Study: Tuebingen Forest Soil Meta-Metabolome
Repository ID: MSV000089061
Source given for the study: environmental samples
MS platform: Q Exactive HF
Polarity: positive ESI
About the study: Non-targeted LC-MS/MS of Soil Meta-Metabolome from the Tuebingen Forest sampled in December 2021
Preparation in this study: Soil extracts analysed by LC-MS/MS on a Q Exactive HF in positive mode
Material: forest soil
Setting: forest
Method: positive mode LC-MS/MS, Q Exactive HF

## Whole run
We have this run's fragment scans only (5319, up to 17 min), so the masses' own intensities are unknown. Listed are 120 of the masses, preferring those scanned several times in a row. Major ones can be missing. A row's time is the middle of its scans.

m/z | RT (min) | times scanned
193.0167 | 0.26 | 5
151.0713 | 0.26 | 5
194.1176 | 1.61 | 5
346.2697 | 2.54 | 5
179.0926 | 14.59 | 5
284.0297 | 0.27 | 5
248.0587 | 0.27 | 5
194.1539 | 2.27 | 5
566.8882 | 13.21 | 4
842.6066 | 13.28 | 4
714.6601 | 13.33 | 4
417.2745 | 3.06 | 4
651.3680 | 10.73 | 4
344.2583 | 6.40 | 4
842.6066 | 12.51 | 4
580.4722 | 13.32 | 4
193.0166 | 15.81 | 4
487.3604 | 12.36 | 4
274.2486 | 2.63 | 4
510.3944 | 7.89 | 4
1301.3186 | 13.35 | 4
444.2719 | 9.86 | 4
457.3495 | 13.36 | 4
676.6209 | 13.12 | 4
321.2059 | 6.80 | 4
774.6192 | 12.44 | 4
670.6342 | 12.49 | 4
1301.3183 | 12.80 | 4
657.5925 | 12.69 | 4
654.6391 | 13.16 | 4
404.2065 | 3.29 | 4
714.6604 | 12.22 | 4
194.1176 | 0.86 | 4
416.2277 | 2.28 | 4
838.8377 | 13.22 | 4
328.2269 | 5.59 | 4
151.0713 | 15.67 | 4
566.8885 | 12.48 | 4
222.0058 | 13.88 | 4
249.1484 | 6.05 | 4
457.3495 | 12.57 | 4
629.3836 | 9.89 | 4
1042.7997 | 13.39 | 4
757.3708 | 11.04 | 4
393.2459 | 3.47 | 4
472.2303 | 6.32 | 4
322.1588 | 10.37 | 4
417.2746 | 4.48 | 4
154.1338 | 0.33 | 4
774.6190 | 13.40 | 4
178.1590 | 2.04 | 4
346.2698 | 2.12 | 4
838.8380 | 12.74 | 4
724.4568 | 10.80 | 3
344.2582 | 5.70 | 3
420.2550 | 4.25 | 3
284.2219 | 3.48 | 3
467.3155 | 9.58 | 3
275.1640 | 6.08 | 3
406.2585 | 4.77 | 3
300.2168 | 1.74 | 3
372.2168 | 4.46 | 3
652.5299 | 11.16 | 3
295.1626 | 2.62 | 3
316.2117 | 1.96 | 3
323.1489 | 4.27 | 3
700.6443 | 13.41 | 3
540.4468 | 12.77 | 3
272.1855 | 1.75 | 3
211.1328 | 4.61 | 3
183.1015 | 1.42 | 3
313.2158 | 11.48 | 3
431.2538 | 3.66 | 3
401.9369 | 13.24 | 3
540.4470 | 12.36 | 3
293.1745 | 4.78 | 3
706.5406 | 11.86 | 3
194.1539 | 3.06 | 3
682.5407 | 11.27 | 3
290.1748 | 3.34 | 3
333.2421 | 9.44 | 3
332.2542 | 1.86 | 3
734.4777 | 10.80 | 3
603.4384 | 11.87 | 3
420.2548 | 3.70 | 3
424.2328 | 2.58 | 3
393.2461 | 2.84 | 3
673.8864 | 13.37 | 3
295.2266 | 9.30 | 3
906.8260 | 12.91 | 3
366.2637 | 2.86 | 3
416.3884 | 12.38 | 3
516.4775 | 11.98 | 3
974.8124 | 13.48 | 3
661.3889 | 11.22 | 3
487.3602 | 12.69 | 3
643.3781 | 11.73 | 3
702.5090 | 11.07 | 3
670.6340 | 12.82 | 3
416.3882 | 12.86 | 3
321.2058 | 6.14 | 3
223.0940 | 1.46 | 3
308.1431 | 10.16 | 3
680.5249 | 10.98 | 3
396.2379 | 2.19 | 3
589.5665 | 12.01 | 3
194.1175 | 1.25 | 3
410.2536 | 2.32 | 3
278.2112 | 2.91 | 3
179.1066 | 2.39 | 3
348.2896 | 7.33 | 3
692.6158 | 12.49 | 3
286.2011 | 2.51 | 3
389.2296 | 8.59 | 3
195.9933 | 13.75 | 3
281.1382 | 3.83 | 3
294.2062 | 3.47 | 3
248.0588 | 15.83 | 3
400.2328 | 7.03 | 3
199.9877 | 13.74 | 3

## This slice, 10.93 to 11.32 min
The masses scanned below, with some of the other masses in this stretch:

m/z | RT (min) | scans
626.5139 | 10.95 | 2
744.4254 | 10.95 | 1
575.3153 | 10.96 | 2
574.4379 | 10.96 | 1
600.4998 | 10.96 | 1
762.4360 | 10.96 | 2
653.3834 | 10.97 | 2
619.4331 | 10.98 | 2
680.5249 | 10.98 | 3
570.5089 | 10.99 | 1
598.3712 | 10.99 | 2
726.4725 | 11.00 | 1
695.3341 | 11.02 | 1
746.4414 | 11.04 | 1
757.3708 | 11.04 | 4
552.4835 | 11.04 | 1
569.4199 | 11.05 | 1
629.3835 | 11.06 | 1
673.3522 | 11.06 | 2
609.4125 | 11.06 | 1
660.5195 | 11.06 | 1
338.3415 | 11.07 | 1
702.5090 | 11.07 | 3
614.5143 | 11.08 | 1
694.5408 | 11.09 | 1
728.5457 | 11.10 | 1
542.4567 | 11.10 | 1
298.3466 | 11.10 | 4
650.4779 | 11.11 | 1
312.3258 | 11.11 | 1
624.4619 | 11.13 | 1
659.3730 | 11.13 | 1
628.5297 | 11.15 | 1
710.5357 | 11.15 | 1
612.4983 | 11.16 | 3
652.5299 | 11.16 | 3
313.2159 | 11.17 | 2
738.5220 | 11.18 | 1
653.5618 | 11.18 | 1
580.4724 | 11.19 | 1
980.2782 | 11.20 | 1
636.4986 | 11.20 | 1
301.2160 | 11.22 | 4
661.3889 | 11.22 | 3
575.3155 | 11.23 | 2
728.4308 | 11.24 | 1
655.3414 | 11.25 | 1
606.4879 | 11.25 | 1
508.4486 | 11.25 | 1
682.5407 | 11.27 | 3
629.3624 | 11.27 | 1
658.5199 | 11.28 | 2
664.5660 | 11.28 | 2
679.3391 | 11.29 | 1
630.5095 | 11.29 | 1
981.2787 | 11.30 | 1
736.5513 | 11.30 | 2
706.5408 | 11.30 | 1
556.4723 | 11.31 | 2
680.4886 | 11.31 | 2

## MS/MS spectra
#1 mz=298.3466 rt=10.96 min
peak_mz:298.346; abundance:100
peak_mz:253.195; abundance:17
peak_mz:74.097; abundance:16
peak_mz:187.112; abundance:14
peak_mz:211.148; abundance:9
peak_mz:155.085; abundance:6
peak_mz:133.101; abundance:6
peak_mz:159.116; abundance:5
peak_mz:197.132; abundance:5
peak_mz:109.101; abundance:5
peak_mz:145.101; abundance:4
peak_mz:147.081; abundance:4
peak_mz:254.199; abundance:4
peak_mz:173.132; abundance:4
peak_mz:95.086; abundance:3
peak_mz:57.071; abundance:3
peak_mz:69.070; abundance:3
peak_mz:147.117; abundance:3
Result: Ion formula C20H44N+; adduct and structure open.

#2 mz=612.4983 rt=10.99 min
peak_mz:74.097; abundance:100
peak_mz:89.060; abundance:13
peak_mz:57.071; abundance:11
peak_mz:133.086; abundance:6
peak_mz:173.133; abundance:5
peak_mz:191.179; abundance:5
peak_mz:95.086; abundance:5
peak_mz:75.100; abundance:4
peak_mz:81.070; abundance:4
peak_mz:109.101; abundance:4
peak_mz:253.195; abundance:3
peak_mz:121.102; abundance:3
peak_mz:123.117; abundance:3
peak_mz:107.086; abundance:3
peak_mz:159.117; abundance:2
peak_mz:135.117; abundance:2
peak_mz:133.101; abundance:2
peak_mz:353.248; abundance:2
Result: Ion formula C39H66NO4+; adduct and structure open.
Fragment ions:
  57.071 C4H9+
  95.086 C7H11+
  191.179 C14H23+

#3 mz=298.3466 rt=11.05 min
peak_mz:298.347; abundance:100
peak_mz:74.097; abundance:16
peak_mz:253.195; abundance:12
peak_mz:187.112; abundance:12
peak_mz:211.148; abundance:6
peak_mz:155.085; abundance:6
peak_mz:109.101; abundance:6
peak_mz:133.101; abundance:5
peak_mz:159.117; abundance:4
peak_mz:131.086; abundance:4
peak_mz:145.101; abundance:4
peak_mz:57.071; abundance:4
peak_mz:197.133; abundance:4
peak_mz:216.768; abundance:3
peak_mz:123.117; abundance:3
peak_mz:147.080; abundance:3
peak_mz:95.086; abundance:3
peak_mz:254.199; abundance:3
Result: Ion formula C20H44N+; adduct and structure open.

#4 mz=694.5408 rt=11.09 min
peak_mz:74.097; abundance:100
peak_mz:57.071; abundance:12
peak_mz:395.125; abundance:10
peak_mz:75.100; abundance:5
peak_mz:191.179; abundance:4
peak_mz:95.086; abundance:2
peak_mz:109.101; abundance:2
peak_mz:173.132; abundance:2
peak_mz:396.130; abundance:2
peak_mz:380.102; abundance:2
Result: Best ion formula, uncertain: C44H72NO5+.
Fragment ions:
  57.071 C4H9+
  74.097 C4H12N+
  191.179 C14H23+

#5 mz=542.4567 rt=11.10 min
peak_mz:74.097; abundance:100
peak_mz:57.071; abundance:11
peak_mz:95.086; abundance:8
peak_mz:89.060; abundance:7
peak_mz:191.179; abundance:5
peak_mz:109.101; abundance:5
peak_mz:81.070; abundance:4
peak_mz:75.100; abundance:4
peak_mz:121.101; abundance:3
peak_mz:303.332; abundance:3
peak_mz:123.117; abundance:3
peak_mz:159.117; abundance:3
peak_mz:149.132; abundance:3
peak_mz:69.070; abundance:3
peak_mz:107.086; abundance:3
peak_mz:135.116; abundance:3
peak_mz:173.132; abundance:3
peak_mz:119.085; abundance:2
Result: Candidate ion formulas, none certain: C35H60NO3+, score 0.81. The first would be C35H59NO3 as [M+H]+. If C35H60NO3+: peaks explained: 109.101 C8H13+, 95.086 C7H11+, 81.070 C6H9+, 74.097 C4H12N+, 57.071 C4H9+. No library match.

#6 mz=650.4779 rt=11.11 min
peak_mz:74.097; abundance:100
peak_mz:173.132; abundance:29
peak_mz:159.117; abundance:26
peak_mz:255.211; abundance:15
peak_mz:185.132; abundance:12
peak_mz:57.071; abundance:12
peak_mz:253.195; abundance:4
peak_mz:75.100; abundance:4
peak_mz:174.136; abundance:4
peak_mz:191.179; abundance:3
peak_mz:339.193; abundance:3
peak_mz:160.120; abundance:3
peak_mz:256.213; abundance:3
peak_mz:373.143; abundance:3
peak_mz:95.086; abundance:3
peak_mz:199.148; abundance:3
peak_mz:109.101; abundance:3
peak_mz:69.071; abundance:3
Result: Best ion formula, uncertain: C41H64NO5+.
Fragment ions:
  57.071 C4H9+
  74.097 C4H12N+
  185.132 C14H17+
  253.195 C19H25+
  255.211 C19H27+

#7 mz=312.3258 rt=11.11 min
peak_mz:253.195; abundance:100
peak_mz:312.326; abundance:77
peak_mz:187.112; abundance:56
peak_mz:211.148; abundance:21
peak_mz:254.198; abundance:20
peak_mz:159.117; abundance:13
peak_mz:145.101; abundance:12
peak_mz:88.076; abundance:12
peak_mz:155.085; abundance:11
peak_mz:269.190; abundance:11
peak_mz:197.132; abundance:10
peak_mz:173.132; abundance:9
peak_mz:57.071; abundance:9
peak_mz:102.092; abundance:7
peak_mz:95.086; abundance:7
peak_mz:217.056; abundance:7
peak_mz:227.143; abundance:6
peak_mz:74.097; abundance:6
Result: Ion formula C20H42NO+; adduct and structure open. A better scan would help confirm this. Some main peaks are unassigned, so the spectrum may be mixed.

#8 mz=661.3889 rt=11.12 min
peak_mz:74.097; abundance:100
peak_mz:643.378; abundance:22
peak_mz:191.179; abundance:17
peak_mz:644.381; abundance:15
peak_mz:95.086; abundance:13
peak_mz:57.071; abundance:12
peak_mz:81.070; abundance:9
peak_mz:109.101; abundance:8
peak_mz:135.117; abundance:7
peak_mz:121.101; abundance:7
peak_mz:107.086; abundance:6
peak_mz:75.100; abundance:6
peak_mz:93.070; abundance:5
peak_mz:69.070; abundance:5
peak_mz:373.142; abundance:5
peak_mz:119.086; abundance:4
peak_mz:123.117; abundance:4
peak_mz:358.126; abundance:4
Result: Fragments with one fitting formula: 109.101 C8H13+, 107.086 C8H11+, 95.086 C7H11+, 93.070 C7H9+, 81.070 C6H9+, 74.097 C4H12N+. No formula scored well. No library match.

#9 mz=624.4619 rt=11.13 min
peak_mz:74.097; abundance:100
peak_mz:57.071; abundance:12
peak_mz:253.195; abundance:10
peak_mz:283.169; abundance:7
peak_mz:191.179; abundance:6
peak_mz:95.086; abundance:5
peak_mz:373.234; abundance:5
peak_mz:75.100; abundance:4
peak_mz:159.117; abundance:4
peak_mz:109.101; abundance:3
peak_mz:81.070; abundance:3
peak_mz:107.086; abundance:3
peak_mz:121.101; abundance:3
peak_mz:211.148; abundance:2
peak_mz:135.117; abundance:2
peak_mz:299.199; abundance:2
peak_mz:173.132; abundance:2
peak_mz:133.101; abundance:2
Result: Fragments with one fitting formula: 95.086 C7H11+, 74.097 C4H12N+. No formula scored well. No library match.

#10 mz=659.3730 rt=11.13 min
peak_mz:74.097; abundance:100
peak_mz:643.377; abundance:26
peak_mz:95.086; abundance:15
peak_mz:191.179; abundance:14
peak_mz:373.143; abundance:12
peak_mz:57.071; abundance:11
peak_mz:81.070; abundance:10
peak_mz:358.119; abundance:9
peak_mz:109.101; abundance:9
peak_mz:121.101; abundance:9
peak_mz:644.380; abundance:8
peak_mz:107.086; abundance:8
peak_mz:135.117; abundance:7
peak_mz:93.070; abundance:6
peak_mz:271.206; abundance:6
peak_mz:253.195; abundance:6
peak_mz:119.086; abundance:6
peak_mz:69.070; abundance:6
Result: Fragments with one fitting formula: 119.086 C9H11+, 109.101 C8H13+, 107.086 C8H11+, 95.086 C7H11+, 93.070 C7H9+, 81.070 C6H9+, 74.097 C4H12N+, 69.070 C5H9+. No formula scored well. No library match.

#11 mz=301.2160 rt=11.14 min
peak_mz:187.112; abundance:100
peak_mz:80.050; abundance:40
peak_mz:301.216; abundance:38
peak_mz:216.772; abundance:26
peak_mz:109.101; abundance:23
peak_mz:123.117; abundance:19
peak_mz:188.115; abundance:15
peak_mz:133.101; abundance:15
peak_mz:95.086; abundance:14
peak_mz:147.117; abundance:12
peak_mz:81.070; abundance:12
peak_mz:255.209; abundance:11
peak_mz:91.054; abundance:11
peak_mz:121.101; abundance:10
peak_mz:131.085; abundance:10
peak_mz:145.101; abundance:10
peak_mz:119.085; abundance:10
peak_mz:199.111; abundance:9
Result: C20H29O2+; most likely C20H28O2 as [M+H]+. No structure assigned.
Fragment ions:
  81.070 C6H9+
  91.054 C7H7+
  95.086 C7H11+
  109.101 C8H13+
  119.085 C9H11+
  187.112 C13H15O+
  199.111 C14H15O+
  301.216 precursor

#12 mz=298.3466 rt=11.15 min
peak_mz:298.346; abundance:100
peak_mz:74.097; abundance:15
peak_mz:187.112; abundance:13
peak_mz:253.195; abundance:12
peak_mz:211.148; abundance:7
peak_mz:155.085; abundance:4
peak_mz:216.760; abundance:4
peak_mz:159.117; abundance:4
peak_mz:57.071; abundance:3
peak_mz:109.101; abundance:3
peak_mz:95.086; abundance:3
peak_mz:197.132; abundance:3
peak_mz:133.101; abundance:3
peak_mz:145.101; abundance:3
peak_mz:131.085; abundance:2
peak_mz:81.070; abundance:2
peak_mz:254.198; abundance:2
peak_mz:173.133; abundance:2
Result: Ion formula C20H44N+; adduct and structure open.

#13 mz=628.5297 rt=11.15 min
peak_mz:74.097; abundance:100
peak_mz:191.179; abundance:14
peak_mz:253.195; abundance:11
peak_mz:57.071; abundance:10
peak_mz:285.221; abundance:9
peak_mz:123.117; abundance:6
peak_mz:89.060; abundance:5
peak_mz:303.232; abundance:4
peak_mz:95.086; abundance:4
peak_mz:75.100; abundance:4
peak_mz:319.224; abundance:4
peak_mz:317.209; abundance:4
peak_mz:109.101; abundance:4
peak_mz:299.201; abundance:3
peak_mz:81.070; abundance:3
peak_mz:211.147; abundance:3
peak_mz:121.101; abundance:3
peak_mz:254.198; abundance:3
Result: Ion formula C40H70NO4+; adduct and structure open.
Fragment ions:
  57.071 C4H9+
  191.179 C14H23+
  253.195 C19H25+
  285.221 C20H29O+
  303.232 C20H31O2+

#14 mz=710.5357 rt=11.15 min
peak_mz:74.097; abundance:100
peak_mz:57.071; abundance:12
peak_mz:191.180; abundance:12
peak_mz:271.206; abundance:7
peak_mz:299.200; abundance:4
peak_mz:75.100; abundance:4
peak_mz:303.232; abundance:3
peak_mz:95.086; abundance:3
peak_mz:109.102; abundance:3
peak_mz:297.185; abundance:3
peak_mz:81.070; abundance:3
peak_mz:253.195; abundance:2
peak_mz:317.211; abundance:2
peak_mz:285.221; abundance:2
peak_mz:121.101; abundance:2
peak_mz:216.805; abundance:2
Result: Best ion formula, uncertain: C44H72NO6+.
Fragment ions:
  57.071 C4H9+
  191.180 C14H23+
  271.206 C19H27O+

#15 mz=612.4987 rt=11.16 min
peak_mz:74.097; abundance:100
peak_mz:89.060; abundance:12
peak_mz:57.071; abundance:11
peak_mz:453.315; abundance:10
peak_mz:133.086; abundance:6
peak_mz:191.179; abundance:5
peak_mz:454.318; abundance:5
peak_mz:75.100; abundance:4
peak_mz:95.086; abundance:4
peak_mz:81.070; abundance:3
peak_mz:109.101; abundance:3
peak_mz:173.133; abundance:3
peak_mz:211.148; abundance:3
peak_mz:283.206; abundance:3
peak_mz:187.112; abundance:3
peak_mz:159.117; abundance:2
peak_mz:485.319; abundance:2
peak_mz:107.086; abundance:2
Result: Ion formula C39H66NO4+; adduct and structure open.
Fragment ions:
  57.071 C4H9+
  191.179 C14H23+

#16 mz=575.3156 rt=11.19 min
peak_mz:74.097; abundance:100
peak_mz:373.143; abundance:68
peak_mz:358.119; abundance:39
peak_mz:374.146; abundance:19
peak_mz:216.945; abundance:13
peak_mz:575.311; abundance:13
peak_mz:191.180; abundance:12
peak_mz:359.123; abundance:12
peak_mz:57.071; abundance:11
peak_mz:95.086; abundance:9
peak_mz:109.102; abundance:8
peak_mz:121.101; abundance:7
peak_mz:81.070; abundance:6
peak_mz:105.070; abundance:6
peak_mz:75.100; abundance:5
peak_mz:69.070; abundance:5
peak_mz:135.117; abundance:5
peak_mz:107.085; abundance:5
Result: Fragments with one fitting formula: 109.102 C8H13+, 105.070 C8H9+, 95.086 C7H11+, 81.070 C6H9+, 74.097 C4H12N+, 69.070 C5H9+. No formula scored well. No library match.

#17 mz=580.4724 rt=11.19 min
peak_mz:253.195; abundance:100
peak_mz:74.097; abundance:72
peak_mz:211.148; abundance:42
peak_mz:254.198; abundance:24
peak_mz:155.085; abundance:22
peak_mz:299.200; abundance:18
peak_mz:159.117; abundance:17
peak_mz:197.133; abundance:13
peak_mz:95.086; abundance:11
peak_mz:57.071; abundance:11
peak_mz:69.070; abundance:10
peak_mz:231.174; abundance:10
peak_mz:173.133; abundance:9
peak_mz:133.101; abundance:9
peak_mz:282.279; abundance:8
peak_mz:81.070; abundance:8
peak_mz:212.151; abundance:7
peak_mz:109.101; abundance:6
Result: Best ion formula, uncertain: C38H62NO3+.
Fragment ions:
  57.071 C4H9+
  69.070 C5H9+
  74.097 C4H12N+
  81.070 C6H9+
  95.086 C7H11+
  109.101 C8H13+
  155.085 C12H11+
  197.133 C15H17+
  211.148 C16H19+
  231.174 C16H23O+
  253.195 C19H25+
  282.279 C18H36NO+

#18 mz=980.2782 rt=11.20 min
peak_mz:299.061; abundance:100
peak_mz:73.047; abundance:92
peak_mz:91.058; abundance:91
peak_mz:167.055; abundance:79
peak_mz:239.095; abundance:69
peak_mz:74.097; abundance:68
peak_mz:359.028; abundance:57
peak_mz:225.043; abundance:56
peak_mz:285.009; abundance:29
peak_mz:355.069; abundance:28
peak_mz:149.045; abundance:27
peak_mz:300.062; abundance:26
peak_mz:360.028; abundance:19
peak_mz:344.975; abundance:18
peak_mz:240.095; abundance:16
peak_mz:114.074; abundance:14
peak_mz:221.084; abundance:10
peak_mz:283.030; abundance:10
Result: Reads as siloxane background ion.

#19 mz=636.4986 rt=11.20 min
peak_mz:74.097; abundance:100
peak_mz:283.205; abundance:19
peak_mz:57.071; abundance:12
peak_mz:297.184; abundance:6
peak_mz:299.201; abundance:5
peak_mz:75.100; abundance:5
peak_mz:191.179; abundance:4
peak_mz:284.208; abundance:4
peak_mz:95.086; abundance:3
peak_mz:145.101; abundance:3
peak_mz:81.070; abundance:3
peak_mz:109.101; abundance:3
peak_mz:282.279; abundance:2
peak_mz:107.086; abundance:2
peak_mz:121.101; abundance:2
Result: Best ion formula, uncertain: C41H66NO4+.
Fragment ions:
  57.071 C4H9+
  191.179 C14H23+
  283.205 C20H27O+
  297.184 C20H25O2+
  299.201 C20H27O2+

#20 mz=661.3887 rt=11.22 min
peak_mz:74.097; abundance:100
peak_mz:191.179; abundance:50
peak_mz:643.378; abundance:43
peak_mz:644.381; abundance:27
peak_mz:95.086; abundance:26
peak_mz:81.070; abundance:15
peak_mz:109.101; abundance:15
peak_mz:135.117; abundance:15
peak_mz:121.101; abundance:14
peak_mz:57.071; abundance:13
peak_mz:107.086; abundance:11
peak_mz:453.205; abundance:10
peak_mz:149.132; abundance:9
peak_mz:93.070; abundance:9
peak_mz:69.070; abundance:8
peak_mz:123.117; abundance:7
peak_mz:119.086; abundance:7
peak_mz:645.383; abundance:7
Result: Fragments with one fitting formula: 149.132 C11H17+, 119.086 C9H11+, 109.101 C8H13+, 107.086 C8H11+, 95.086 C7H11+, 93.070 C7H9+, 81.070 C6H9+, 74.097 C4H12N+. No formula scored well. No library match.

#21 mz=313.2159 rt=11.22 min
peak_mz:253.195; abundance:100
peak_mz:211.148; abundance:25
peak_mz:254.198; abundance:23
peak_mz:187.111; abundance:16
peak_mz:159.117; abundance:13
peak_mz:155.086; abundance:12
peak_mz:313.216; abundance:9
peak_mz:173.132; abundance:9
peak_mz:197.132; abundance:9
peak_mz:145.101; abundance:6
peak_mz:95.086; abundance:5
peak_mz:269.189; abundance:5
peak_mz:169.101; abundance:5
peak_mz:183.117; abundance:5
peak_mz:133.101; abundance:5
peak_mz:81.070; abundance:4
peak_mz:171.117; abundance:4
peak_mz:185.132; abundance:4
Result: Ion formula C21H29O2+; adduct and structure open.
Candidates, with the chance of each:
  COC(=O)C1(C)CCCC2(C)c3ccc(C(C)C)cc3C(O)CC12 as [M+H-H2O]+ 0.15
  COC1CC2C(C)(C(=O)O)CCCC2(C)c2ccc(C(C)C)cc21 as [M+H-H2O]+ 0.04
  COC(=O)C12CCCC(C)(C)C1C=Cc1cc(C(C)C)ccc12 as [M+H]+ 0.04
  other 0.77
Fragment ions:
  81.070 C6H9+
  95.086 C7H11+
  155.086 C12H11+
  169.101 C13H13+
  171.117 C13H15+
  183.117 C14H15+
  185.132 C14H17+
  187.111 C13H15O+
  197.132 C15H17+
  211.148 C16H19+
  253.195 C19H25+ loss of C2H4O2
  313.216 precursor

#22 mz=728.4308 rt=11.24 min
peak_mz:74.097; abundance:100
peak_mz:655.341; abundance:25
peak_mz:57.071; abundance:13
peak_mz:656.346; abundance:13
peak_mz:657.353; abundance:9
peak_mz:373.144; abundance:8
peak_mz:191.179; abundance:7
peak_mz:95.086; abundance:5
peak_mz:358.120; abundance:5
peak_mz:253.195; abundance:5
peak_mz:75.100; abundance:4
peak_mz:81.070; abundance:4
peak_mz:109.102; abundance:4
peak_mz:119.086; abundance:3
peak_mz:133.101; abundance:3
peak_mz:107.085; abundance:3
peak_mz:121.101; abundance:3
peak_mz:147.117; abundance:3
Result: Fragments with one fitting formula: 95.086 C7H11+. Candidate ion formulas, none certain: C48H58NO5+, score 0.12. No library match.

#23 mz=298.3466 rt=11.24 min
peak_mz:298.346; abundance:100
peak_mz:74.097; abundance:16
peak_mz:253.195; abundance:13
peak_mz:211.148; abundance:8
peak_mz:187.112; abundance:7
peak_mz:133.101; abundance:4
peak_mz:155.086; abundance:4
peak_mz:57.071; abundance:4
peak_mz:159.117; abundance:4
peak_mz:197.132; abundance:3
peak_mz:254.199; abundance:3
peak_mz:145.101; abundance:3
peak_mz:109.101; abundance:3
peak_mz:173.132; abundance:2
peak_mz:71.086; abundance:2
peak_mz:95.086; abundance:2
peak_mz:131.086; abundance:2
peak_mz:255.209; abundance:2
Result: Ion formula C20H44N+; adduct and structure open.

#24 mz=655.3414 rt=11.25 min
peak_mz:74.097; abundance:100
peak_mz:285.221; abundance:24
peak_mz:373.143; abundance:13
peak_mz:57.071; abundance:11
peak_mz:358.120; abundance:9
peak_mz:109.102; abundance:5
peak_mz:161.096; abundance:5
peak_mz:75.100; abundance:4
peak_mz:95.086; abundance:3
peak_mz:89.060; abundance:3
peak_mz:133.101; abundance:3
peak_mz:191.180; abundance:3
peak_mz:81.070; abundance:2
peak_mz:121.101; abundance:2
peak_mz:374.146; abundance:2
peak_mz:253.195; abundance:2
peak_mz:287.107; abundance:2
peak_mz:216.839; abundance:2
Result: Fragments with one fitting formula: 109.102 C8H13+, 74.097 C4H12N+. No formula scored well. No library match.

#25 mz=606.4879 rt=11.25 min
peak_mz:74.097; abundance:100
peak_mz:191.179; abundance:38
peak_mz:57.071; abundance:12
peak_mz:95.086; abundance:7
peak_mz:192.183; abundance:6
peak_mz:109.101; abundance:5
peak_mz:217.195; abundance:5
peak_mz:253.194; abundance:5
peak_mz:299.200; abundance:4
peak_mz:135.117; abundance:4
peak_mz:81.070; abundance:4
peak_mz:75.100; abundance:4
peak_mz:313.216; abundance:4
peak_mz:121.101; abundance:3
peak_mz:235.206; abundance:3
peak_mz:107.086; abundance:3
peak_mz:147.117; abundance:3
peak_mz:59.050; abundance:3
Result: Best ion formula, uncertain: C40H64NO3+. Another ion of the same compound would help confirm this.
Fragment ions:
  57.071 C4H9+
  74.097 C4H12N+
  95.086 C7H11+
  109.101 C8H13+
  191.179 C14H23+
  217.195 C16H25+
  299.200 C20H27O2+

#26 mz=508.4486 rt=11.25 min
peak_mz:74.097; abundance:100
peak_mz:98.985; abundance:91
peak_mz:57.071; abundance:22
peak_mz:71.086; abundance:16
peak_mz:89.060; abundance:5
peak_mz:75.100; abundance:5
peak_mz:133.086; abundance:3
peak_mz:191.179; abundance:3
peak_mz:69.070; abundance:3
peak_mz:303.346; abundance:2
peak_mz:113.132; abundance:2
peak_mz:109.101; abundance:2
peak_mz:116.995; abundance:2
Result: Candidate ion formulas, none certain: C28H63NO4P+, score 0.76. If C28H63NO4P+: fragments: 98.985 H4O4P+, 74.097 C4H12N+, 71.086 C5H11+, 57.071 C4H9+. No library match.

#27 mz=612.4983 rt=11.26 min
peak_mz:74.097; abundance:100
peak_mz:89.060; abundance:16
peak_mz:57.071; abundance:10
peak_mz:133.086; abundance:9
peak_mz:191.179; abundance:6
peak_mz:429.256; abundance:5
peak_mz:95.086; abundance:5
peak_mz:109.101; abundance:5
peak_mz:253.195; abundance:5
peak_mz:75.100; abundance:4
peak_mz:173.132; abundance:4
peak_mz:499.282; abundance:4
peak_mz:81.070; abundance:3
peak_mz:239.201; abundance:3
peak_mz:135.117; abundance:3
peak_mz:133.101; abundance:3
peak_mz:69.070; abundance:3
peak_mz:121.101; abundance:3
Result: Ion formula C39H66NO4+; adduct and structure open.
Fragment ions:
  57.071 C4H9+
  95.086 C7H11+
  109.101 C8H13+
  191.179 C14H23+
  253.195 C19H25+

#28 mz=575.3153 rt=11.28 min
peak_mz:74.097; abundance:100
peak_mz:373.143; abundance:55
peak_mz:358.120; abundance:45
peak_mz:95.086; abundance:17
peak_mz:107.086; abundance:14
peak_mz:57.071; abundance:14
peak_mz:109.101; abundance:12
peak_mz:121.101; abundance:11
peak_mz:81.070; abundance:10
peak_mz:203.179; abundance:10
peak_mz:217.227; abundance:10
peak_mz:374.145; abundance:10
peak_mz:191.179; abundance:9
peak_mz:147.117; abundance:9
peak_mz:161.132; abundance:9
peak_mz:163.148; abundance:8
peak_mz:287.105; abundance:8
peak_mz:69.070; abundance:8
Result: Fragments with one fitting formula: 163.148 C12H19+, 161.132 C12H17+, 109.101 C8H13+, 107.086 C8H11+, 95.086 C7H11+, 81.070 C6H9+, 74.097 C4H12N+, 69.070 C5H9+. No formula scored well. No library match.

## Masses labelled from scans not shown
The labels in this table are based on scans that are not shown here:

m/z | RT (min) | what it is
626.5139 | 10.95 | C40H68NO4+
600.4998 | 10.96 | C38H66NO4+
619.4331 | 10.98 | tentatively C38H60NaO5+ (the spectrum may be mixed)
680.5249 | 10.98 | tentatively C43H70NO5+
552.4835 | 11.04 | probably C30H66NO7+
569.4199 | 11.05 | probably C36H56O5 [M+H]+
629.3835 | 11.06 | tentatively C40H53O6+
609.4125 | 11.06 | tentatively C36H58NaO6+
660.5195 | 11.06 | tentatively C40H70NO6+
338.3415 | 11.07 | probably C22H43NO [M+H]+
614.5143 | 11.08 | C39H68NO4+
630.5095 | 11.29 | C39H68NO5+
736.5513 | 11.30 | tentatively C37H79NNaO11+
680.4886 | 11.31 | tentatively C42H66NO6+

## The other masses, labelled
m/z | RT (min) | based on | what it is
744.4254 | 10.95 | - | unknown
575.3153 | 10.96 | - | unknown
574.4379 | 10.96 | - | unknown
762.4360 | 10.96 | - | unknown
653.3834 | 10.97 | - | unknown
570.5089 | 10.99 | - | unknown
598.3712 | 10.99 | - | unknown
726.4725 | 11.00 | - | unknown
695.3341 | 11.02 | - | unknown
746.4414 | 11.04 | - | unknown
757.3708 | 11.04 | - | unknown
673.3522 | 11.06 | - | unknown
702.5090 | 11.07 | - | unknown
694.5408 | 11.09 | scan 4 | tentatively C44H72NO5+
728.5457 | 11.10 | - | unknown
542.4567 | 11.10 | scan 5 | unknown
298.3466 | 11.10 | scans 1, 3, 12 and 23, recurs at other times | probably C20H44N+ (perhaps background, or a peak's tail)
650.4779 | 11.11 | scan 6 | tentatively C41H64NO5+
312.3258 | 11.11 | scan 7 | probably C20H42NO+ (the spectrum may be mixed)
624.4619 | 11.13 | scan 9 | unknown
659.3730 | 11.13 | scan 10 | unknown
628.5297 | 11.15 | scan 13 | C40H70NO4+
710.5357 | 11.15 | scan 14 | tentatively C44H72NO6+
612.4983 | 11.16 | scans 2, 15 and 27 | C39H66NO4+
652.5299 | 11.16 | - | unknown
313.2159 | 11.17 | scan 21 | C21H29O2+
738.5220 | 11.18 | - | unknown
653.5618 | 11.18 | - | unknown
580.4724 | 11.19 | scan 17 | tentatively C38H62NO3+
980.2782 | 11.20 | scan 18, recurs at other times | probably a siloxane background ion (perhaps background, or a peak's tail)
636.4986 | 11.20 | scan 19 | tentatively C41H66NO4+
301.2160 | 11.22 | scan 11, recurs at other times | probably C20H28O2 [M+H]+ (perhaps background, or a peak's tail)
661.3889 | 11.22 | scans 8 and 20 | unknown
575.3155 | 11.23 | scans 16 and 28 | unknown
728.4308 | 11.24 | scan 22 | unknown
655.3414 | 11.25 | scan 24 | unknown
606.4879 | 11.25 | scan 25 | tentatively C40H64NO3+
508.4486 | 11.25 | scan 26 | unknown
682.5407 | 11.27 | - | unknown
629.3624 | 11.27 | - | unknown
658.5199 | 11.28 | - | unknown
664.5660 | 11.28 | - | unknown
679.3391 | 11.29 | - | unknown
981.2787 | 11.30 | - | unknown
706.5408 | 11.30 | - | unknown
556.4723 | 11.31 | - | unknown